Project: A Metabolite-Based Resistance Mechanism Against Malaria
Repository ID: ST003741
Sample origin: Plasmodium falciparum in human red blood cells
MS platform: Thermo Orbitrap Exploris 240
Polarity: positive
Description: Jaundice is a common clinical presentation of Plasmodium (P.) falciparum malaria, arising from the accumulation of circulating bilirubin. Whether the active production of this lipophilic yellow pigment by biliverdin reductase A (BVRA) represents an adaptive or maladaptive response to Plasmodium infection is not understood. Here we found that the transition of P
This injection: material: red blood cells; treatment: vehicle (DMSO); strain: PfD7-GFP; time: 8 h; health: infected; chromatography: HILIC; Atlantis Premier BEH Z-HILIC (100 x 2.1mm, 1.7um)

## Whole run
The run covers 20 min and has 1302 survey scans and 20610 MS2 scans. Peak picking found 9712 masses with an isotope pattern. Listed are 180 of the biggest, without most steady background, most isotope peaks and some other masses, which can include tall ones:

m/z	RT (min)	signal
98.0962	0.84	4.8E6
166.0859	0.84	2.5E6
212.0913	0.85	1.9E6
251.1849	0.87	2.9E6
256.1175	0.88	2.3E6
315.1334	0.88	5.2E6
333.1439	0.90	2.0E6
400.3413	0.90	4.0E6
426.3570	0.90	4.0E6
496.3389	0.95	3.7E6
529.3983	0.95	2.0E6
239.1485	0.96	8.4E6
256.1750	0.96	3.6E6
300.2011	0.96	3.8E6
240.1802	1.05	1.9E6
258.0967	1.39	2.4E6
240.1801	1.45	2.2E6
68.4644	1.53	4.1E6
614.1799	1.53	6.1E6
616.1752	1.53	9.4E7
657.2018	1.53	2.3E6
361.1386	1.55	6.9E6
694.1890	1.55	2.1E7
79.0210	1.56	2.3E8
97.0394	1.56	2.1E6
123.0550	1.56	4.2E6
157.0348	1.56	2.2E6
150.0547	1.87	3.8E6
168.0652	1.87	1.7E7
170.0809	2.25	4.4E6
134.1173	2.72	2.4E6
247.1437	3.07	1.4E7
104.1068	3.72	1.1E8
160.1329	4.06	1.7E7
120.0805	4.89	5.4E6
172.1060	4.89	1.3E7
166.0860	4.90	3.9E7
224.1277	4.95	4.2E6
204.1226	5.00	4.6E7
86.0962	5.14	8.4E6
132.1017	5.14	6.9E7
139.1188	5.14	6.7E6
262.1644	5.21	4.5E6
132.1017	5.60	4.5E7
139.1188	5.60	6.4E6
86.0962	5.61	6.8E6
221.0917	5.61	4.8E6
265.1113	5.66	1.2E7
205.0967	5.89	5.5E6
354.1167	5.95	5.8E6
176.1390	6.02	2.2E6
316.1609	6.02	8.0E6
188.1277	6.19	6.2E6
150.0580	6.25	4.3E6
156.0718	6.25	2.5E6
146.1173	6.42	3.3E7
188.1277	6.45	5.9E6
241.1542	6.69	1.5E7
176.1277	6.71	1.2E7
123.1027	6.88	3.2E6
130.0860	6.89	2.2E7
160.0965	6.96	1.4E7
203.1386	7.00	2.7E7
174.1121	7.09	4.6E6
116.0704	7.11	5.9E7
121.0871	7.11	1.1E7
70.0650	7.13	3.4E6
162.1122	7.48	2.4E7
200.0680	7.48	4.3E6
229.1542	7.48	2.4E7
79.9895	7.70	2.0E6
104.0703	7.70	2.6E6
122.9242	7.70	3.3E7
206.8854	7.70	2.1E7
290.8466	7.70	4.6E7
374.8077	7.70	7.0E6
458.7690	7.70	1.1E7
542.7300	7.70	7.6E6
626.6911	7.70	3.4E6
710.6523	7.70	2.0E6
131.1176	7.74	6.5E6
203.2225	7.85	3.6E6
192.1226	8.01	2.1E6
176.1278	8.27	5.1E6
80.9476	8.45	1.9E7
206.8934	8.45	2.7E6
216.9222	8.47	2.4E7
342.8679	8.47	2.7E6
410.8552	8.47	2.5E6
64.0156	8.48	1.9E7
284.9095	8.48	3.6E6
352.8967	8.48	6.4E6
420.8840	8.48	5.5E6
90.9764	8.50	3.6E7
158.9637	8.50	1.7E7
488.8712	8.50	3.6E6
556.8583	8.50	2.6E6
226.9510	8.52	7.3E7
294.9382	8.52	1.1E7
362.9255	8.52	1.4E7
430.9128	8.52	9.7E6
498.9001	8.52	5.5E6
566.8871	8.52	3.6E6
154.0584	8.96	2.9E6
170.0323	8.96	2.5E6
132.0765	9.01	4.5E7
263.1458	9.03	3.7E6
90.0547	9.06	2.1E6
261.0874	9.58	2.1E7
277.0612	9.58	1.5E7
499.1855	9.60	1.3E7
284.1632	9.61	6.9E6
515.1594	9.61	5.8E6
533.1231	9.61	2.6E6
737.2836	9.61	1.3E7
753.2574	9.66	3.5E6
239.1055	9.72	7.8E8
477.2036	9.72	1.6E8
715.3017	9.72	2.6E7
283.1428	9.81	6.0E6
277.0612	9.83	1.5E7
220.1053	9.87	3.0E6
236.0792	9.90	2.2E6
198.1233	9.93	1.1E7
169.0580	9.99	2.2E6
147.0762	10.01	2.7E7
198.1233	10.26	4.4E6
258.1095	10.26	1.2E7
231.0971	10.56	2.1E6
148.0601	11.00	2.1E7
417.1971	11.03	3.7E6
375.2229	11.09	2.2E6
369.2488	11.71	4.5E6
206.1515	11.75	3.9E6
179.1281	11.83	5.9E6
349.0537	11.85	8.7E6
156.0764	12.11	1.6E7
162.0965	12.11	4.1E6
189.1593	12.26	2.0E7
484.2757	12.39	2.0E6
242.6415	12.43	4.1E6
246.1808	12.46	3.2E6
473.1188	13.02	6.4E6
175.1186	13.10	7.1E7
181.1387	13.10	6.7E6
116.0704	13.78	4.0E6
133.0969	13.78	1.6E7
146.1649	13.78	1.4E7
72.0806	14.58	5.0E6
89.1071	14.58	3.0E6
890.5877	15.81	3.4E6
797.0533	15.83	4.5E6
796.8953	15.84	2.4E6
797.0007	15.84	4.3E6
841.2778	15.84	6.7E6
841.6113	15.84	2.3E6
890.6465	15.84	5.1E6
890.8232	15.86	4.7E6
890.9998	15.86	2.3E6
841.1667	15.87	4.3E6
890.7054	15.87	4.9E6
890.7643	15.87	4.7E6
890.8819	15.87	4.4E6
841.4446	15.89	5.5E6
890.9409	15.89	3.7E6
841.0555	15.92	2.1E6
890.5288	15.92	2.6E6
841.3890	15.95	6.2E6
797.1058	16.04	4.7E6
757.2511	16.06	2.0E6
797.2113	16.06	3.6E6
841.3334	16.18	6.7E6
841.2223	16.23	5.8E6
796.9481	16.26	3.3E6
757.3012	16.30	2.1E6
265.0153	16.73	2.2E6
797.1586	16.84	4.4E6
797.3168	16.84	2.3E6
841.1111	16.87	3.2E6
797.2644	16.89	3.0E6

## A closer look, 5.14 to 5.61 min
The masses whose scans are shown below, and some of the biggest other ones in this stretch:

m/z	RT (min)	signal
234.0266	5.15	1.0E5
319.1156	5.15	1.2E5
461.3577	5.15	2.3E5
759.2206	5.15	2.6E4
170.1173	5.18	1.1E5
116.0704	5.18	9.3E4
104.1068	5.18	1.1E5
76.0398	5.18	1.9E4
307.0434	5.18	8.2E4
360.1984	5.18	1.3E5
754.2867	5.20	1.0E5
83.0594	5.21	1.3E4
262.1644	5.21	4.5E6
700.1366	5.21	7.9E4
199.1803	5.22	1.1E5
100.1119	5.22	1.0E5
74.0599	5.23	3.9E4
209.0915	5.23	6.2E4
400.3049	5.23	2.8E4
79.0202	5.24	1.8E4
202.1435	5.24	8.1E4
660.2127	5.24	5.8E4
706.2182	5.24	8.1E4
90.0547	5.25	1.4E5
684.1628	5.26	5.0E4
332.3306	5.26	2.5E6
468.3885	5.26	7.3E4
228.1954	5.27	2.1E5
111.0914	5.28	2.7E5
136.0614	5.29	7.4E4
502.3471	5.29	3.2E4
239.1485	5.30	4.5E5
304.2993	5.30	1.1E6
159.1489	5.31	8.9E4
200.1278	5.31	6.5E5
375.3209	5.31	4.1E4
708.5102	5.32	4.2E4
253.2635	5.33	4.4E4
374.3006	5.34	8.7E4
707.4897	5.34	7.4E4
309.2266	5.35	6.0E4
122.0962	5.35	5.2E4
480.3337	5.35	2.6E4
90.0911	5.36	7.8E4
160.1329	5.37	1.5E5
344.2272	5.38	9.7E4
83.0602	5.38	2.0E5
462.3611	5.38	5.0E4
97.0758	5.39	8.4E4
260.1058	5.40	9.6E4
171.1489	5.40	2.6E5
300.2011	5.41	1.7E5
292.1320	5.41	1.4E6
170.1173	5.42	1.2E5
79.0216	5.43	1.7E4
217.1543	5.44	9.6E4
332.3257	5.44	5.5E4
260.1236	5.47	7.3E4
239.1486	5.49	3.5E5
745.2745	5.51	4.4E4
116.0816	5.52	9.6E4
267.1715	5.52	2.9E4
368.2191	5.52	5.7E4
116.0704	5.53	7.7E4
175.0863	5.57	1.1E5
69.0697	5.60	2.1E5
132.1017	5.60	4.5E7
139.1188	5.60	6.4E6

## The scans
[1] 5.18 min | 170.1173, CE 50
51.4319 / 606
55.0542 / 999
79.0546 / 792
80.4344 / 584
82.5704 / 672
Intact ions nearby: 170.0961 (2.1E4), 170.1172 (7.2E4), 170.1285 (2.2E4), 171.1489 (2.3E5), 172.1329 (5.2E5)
Composition C9H16NO2+; not identified further.

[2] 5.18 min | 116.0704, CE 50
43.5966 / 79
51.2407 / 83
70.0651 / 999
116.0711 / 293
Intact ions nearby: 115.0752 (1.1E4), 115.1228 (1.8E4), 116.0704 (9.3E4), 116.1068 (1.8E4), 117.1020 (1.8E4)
C5H10NO2+; most likely C5H9NO2 as [M+H]+. No structure assigned. Likely class: Carboxylic acids and derivatives. A better scan would help confirm this.
Possible structures for C5H9NO2 [M+H]+ (probability): Proline, O=C(O)C1CCCN1 (0.33); other (0.67)
Annotated peaks: 116.0711: C5H10NO2+ (precursor); 70.0651: C4H8N+

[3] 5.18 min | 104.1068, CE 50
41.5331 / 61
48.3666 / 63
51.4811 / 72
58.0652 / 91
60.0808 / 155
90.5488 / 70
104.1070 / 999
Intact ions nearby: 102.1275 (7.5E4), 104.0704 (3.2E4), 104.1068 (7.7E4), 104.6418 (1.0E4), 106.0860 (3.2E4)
Best structure, with high confidence: Choline, C[N+](C)(C)CCO (C5H14NO, [M]+).

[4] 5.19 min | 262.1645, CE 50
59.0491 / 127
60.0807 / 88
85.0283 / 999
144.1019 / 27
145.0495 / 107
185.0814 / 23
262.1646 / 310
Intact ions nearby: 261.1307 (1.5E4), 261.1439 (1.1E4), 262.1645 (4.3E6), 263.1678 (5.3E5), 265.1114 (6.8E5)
[M+H]+ of CAR 5:0;O, C12H23NO5 (rule-based lipid annotation).
Annotated peaks: 262.1646: C12H24NO5+ (precursor); 145.0495: C6H9O4+; 85.0283: C4H5O2+; 60.0807: C3H10N+; 59.0491: C3H7O+

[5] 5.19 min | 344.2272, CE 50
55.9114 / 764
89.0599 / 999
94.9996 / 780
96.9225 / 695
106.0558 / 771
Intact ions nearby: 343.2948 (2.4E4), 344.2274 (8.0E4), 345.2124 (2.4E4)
Tentative composition C14H34NO8+. Some main peaks are unassigned, so the spectrum may be mixed.

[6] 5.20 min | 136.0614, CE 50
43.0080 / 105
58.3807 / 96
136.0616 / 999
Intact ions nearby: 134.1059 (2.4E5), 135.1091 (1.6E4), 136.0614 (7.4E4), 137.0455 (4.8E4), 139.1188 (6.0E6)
Composition C5H6N5+; not identified further. A better scan would help confirm this.

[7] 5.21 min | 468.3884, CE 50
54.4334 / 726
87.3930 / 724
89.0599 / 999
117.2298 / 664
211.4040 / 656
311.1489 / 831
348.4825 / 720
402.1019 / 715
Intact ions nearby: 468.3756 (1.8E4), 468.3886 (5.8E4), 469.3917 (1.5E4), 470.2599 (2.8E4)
Tentative composition C24H54NO7+. A better scan would help confirm this. Some main peaks are unassigned, so the spectrum may be mixed.

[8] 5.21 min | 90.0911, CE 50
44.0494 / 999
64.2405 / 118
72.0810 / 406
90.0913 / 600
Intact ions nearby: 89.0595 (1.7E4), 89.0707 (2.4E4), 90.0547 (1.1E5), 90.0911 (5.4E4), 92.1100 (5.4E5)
C4H12NO+; most likely C4H11NO as [M+H]+. No structure assigned. Likely class: Organonitrogen compounds. The spectrum may be mixed.
Possible structures for C4H11NO [M+H]+ (probability): 2-(ethylamino)ethanol, CCNCCO (0.27); Dimethylethanolamine, CN(C)CCO (0.25); 3-(methylamino)propan-1-ol, CNCCCO (0.05); other (0.43)
Annotated peaks: 90.0913: C4H12NO+ (precursor); 72.0810: C4H10N+; 44.0494: C2H6N+

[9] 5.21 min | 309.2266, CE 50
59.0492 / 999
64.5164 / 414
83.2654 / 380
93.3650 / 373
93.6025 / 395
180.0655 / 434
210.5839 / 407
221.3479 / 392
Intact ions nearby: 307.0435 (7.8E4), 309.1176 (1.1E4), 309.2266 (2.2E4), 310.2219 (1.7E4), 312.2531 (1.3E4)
Tentative composition C15H33O6+. A better scan would help confirm this. Some main peaks are unassigned, so the spectrum may be mixed.

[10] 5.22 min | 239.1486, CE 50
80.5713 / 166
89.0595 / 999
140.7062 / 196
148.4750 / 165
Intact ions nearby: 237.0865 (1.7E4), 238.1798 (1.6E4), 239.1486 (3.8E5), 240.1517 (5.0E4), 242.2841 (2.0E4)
C10H23O6+; most likely C10H22O6 as [M+H]+. No structure assigned. A better scan would help confirm this.
Possible structures for C10H22O6 [M+H]+ (probability): pentaethylene glycol, OCCOCCOCCOCCOCCO (0.46); other (0.54)
Annotated peaks: 89.0595: C4H9O2+

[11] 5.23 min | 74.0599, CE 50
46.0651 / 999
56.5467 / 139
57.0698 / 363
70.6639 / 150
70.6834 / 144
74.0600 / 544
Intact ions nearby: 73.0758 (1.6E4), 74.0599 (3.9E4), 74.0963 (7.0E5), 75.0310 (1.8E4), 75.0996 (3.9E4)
C3H8NO+; most likely C3H7NO as [M+H]+. No structure assigned. The spectrum may be mixed.
Possible structures for C3H7NO [M+H]+ (probability): Dimethylformamide, CN(C)C=O (0.49); N-Methylacetamide, CNC(C)=O (0.11); other (0.40)
Annotated peaks: 74.0600: C3H8NO+ (precursor); 46.0651: C2H8N+

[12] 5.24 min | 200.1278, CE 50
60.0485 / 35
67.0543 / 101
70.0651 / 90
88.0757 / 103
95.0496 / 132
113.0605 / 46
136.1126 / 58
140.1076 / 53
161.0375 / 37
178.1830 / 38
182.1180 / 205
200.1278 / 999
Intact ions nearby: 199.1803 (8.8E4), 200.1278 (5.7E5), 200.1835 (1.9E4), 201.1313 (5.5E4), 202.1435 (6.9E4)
C10H18NO3+; most likely C10H17NO3 as [M+H]+. No structure assigned.
Annotated peaks: 200.1278: C10H18NO3+ (precursor); 182.1180: C10H16NO2+; 140.1076: C8H14NO+; 136.1126: C9H14N+; 113.0605: C6H9O2+; 95.0496: C6H7O+; 88.0757: C4H10NO+; 70.0651: C4H8N+; 67.0543: C5H7+

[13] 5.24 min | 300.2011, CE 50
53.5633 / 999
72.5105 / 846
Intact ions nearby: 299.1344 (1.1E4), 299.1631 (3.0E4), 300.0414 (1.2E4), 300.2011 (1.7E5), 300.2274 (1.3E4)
Composition C12H30NO7+; not identified further. A better scan would help confirm this. Some main peaks are unassigned, so the spectrum may be mixed.

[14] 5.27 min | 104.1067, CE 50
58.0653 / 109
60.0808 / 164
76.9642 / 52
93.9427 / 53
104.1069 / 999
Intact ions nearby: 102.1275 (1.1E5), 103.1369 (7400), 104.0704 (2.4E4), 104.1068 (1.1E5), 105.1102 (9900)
Composition C5H14NO+; not identified further.
Annotated peaks: 104.1069: C5H14NO+ (precursor); 60.0808: C3H10N+; 58.0653: C3H8N+

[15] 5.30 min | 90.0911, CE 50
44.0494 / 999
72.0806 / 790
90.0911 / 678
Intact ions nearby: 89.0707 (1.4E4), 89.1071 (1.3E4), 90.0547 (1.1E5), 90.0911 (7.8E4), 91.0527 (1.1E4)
C4H12NO+; most likely C4H11NO as [M+H]+. No structure assigned. Likely class: Organonitrogen compounds.
Possible structures for C4H11NO [M+H]+ (probability): 2-(ethylamino)ethanol, CCNCCO (0.27); Dimethylethanolamine, CN(C)CCO (0.27); other (0.46)
Annotated peaks: 90.0911: C4H12NO+ (precursor); 72.0806: C4H10N+; 44.0494: C2H6N+

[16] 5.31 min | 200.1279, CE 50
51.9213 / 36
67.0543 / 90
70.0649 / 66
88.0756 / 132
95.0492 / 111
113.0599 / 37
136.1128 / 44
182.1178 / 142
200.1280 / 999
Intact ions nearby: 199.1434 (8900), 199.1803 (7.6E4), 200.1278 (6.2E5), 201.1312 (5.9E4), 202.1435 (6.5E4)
C10H18NO3+; most likely C10H17NO3 as [M+H]+. No structure assigned.
Annotated peaks: 200.1280: C10H18NO3+ (precursor); 182.1178: C10H16NO2+; 136.1128: C9H14N+; 113.0599: C6H9O2+; 95.0492: C6H7O+; 88.0756: C4H10NO+; 70.0649: C4H8N+; 67.0543: C5H7+

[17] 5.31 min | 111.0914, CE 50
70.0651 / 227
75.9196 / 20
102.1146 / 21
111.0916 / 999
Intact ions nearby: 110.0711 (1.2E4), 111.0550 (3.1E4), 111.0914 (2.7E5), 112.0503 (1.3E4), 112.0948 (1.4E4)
Composition C6H11N2+; not identified further.
Annotated peaks: 111.0916: C6H11N2+ (precursor); 70.0651: C4H8N+

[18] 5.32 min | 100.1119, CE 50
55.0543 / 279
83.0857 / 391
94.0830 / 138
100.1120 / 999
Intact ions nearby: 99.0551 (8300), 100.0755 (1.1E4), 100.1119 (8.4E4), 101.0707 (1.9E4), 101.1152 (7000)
Composition C6H14N+; not identified further.
Annotated peaks: 100.1120: C6H14N+ (precursor); 83.0857: C6H11+; 55.0543: C4H7+

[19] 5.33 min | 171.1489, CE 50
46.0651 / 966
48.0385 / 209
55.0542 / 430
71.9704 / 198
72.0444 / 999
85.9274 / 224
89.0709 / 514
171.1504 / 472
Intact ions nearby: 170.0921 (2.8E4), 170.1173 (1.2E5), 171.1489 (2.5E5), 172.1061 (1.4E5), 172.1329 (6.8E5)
[M+H]+ of C9H18N2O: 3-Cyclohexyl-1,1-dimethylurea, CN(C)C(=O)NC1CCCCC1, or an isomer much like it. Likely class: Organic carbonic acids and derivatives.
Possible structures for C9H18N2O [M+H]+ (probability): 3-Cyclohexyl-1,1-dimethylurea, CN(C)C(=O)NC1CCCCC1 (0.45); other (0.55)
Annotated peaks: 171.1504: C9H19N2O+ (precursor); 89.0709: C3H9N2O+; 72.0444: C3H6NO+; 55.0542: C4H7+; 46.0651: C2H8N+

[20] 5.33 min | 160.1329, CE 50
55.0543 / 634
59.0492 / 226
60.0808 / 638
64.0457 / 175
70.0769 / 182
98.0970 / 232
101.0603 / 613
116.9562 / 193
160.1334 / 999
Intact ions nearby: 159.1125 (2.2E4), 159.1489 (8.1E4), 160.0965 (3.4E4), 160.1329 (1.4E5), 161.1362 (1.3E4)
Composition C8H18NO2+; not identified further.
Annotated peaks: 160.1334: C8H18NO2+ (precursor); 101.0603: C5H9O2+; 98.0970: C6H12N+; 60.0808: C3H10N+; 59.0492: C3H7O+; 55.0543: C4H7+

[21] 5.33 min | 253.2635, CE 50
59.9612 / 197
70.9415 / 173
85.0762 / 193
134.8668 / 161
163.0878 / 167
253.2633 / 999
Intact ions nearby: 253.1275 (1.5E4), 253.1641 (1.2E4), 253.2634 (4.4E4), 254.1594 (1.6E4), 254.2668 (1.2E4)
Tentative composition C16H33N2+. A better scan would help confirm this.

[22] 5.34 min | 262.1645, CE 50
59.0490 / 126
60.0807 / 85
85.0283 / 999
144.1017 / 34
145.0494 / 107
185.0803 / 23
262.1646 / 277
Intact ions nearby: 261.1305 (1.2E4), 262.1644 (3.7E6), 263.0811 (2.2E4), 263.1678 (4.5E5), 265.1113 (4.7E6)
Lipid: CAR 5:0;O (C12H23NO5, [M+H]+).
Annotated peaks: 262.1646: C12H24NO5+ (precursor); 145.0494: C6H9O4+; 85.0283: C4H5O2+; 60.0807: C3H10N+; 59.0490: C3H7O+

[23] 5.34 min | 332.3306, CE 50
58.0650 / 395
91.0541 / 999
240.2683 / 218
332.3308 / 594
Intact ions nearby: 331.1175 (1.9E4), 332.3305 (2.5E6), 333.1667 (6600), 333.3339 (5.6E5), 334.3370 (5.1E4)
[M]+ of C23H42N: Benzyl-dimethyl-tetradecylammonium, CCCCCCCCCCCCCC[N+](C)(C)Cc1ccccc1, or an isomer much like it.
Annotated peaks: 332.3308: C23H42N+ (precursor); 240.2683: C16H34N+; 91.0541: C7H7+; 58.0650: C3H8N+

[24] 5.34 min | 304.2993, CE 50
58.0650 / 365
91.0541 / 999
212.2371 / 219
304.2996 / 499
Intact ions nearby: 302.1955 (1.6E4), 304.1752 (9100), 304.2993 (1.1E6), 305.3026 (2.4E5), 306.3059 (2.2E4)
[M]+ of C21H38N: Benzododecinium, CCCCCCCCCCCC[N+](C)(C)Cc1ccccc1, or an isomer much like it. Likely class: Benzene and substituted derivatives.
Annotated peaks: 304.2996: C21H38N+ (precursor); 212.2371: C14H30N+; 91.0541: C7H7+; 58.0650: C3H8N+

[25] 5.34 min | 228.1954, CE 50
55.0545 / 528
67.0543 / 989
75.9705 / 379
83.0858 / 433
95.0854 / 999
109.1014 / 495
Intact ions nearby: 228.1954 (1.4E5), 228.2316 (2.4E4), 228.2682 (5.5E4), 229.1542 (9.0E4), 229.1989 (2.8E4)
Composition C13H26NO2+; not identified further.
Annotated peaks: 109.1014: C8H13+; 95.0854: C7H11+; 83.0858: C6H11+; 67.0543: C5H7+; 55.0545: C4H7+

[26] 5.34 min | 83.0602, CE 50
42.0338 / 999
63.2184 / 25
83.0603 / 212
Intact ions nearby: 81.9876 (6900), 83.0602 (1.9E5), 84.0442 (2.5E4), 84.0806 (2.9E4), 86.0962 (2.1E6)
Composition C4H7N2+; not identified further. A better scan would help confirm this.
Annotated peaks: 83.0603: C4H7N2+ (precursor); 42.0338: C2H4N+

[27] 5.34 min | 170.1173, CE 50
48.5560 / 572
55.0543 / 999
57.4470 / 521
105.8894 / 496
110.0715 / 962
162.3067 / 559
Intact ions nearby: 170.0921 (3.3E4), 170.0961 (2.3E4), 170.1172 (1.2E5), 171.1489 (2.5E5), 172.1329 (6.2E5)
Composition C9H16NO2+; not identified further. Some main peaks are unassigned, so the spectrum may be mixed.

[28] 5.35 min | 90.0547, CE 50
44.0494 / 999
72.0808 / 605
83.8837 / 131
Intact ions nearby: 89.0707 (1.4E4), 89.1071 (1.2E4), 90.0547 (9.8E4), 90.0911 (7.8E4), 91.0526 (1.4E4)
Composition C3H8NO2+; not identified further.
Possible structures for C3H7NO2 [M+H]+ (probability): Alanine, CC(N)C(=O)O (0.05); Sarcosine, CNCC(=O)O (0.04); beta-Alanine, NCCC(=O)O (0.04); other (0.87)
Annotated peaks: 44.0494: C2H6N+

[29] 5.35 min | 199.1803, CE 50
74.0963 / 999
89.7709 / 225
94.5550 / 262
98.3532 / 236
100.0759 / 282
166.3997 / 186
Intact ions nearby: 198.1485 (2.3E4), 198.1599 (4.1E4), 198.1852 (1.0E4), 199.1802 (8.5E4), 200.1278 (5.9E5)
C11H23N2O+; most likely C11H22N2O as [M+H]+. No structure assigned. Likely class: Organic carbonic acids and derivatives.
Possible structures for C11H22N2O [M+H]+ (probability): 3-cyclohexyl-1,1-diethylurea, CCN(CC)C(=O)NC1CCCCC1 (0.22); other (0.78)
Annotated peaks: 100.0759: C5H10NO+; 74.0963: C4H12N+

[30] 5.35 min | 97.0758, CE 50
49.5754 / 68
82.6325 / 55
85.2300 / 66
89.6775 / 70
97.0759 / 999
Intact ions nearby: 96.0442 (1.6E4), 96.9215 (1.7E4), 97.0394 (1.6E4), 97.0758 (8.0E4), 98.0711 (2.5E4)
Composition C5H9N2+; not identified further. A better scan would help confirm this.

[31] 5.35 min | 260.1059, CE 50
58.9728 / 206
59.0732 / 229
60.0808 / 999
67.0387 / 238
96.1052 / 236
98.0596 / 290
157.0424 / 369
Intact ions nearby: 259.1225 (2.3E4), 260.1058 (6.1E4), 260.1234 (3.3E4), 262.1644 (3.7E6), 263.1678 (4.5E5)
Tentative composition C10H18N3O3S+.
Annotated peaks: 157.0424: C6H9N2OS+; 98.0596: C5H8NO+; 60.0808: C3H10N+

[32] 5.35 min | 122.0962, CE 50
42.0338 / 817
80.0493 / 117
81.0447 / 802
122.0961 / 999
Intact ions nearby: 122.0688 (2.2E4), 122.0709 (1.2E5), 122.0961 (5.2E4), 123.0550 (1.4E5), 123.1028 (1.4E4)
C8H12N+; most likely C8H11N as [M+H]+. No structure assigned. The spectrum may be mixed.
Annotated peaks: 122.0961: C8H12N+ (precursor); 80.0493: C5H6N+; 42.0338: C2H4N+

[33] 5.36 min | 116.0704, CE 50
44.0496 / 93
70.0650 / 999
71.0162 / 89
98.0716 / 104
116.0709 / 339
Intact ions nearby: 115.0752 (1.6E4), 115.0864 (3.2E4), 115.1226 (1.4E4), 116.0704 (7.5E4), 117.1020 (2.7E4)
C5H10NO2+; most likely C5H9NO2 as [M+H]+. No structure assigned.
Possible structures for C5H9NO2 [M+H]+ (probability): Proline, O=C(O)C1CCCN1 (0.37); other (0.63)
Annotated peaks: 116.0709: C5H10NO2+ (precursor); 70.0650: C4H8N+; 44.0496: C2H6N+

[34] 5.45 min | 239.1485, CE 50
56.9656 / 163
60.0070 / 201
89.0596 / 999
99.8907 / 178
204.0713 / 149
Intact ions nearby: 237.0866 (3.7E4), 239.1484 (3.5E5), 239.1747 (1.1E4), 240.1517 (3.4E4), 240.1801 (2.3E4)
Composition C10H23O6+; not identified further.
Possible structures for C10H22O6 [M+H]+ (probability): pentaethylene glycol, OCCOCCOCCOCCOCCO (0.48); other (0.52)
Annotated peaks: 89.0596: C4H9O2+

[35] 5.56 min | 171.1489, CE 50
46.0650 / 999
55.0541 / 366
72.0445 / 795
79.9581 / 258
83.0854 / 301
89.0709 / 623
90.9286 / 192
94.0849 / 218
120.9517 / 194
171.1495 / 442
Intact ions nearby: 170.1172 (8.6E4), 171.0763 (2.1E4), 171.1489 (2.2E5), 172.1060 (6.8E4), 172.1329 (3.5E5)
Best structure, with high confidence: 3-Cyclohexyl-1,1-dimethylurea, CN(C)C(=O)NC1CCCCC1 (C9H18N2O, [M+H]+). Likely class: Organic carbonic acids and derivatives.
Possible structures for C9H18N2O [M+H]+ (probability): 3-Cyclohexyl-1,1-dimethylurea, CN(C)C(=O)NC1CCCCC1 (0.90); other (0.10)
Annotated peaks: 171.1495: C9H19N2O+ (precursor); 89.0709: C3H9N2O+; 83.0854: C6H11+ (piece *C1CCCCC1); 72.0445: C3H6NO+; 55.0541: C4H7+; 46.0650: C2H8N+

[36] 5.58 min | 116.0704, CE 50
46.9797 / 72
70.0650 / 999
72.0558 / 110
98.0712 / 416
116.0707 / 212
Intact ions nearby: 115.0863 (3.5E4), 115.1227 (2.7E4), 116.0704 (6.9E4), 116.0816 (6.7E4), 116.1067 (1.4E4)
Best structure, with high confidence: Proline, O=C(O)C1CCCN1 (C5H9NO2, [M+H]+). Likely class: Carboxylic acids and derivatives.
Possible structures for C5H9NO2 [M+H]+ (probability): Proline, O=C(O)C1CCCN1 (0.94); other (0.06)
Annotated peaks: 116.0707: C5H10NO2+ (precursor); 70.0650: C4H8N+ pyrrolinium (proline/pyrrolidine immonium)

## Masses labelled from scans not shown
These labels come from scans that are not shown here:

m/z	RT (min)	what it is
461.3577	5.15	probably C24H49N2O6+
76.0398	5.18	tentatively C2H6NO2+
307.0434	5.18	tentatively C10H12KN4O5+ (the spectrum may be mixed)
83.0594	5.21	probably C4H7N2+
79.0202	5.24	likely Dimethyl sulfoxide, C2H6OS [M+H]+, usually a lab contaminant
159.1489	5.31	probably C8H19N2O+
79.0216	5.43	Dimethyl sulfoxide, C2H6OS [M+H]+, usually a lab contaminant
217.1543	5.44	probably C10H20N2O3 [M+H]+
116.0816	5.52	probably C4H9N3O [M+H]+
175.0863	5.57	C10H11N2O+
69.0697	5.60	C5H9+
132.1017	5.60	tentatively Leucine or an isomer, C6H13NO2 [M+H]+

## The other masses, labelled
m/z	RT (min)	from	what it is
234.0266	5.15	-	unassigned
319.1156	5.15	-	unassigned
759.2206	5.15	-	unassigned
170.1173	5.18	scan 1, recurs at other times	probably C9H16NO2+ (perhaps background, or a peak's tail)
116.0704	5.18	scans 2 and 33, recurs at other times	probably C5H9NO2 [M+H]+ (perhaps background, or a peak's tail)
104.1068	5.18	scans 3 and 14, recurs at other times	likely Choline, C5H14NO [M]+ (perhaps background, or a peak's tail)
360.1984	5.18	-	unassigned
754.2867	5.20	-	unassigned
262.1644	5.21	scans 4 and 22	CAR 5:0;O, C12H23NO5 [M+H]+
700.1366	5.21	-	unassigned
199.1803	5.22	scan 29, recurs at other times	probably C11H22N2O [M+H]+ (perhaps background, or a peak's tail)
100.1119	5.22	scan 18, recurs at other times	C6H14N+ (perhaps background, or a peak's tail)
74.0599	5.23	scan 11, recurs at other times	probably C3H7NO [M+H]+ (the spectrum may be mixed) (perhaps background, or a peak's tail)
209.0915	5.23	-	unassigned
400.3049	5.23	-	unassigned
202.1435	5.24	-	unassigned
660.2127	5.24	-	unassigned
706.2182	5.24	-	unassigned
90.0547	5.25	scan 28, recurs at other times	C3H8NO2+ (perhaps background, or a peak's tail)
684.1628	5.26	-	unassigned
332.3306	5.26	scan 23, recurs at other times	Benzyl-dimethyl-tetradecylammonium or an isomer, C23H42N [M]+, usually a lab contaminant (perhaps background, or a peak's tail)
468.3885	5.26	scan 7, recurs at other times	tentatively C24H54NO7+ (the spectrum may be mixed) (perhaps background, or a peak's tail)
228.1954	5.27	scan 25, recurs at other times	C13H26NO2+ (perhaps background, or a peak's tail)
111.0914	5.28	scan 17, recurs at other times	C6H11N2+ (perhaps background, or a peak's tail)
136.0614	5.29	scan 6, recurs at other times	probably C5H6N5+ (perhaps background, or a peak's tail)
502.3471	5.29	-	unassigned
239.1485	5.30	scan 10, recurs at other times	probably C10H22O6 [M+H]+ (perhaps background, or a peak's tail)
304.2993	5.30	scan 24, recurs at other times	Benzododecinium or an isomer, C21H38N [M]+, usually a lab contaminant (perhaps background, or a peak's tail)
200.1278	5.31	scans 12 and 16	probably C10H17NO3 [M+H]+
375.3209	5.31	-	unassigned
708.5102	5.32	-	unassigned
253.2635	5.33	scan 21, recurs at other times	tentatively C16H33N2+ (perhaps background, or a peak's tail)
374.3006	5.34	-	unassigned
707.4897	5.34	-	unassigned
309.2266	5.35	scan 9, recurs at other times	tentatively C15H33O6+ (the spectrum may be mixed) (perhaps background, or a peak's tail)
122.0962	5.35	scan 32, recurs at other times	probably C8H11N [M+H]+ (the spectrum may be mixed) (perhaps background, or a peak's tail)
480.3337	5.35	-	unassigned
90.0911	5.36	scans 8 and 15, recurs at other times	probably C4H11NO [M+H]+ (the spectrum may be mixed) (perhaps background, or a peak's tail)
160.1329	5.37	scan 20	C8H18NO2+
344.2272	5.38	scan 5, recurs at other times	tentatively C14H34NO8+ (the spectrum may be mixed) (perhaps background, or a peak's tail)
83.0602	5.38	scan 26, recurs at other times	probably C4H7N2+ (perhaps background, or a peak's tail)
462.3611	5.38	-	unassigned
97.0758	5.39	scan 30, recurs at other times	probably C5H9N2+ (perhaps background, or a peak's tail)
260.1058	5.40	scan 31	tentatively C10H18N3O3S+
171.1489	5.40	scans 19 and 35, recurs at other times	3-Cyclohexyl-1,1-dimethylurea or an isomer, C9H18N2O [M+H]+ (perhaps background, or a peak's tail)
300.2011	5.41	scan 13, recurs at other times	probably C12H30NO7+ (the spectrum may be mixed) (perhaps background, or a peak's tail)
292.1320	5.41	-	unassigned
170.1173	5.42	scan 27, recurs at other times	probably C9H16NO2+ (the spectrum may be mixed) (perhaps background, or a peak's tail)
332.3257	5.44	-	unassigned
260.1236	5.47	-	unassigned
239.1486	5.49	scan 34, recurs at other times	C10H23O6+ (perhaps background, or a peak's tail)
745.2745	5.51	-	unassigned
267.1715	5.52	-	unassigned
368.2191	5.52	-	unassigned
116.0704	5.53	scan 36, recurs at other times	Proline, C5H9NO2 [M+H]+ (perhaps background, or a peak's tail)
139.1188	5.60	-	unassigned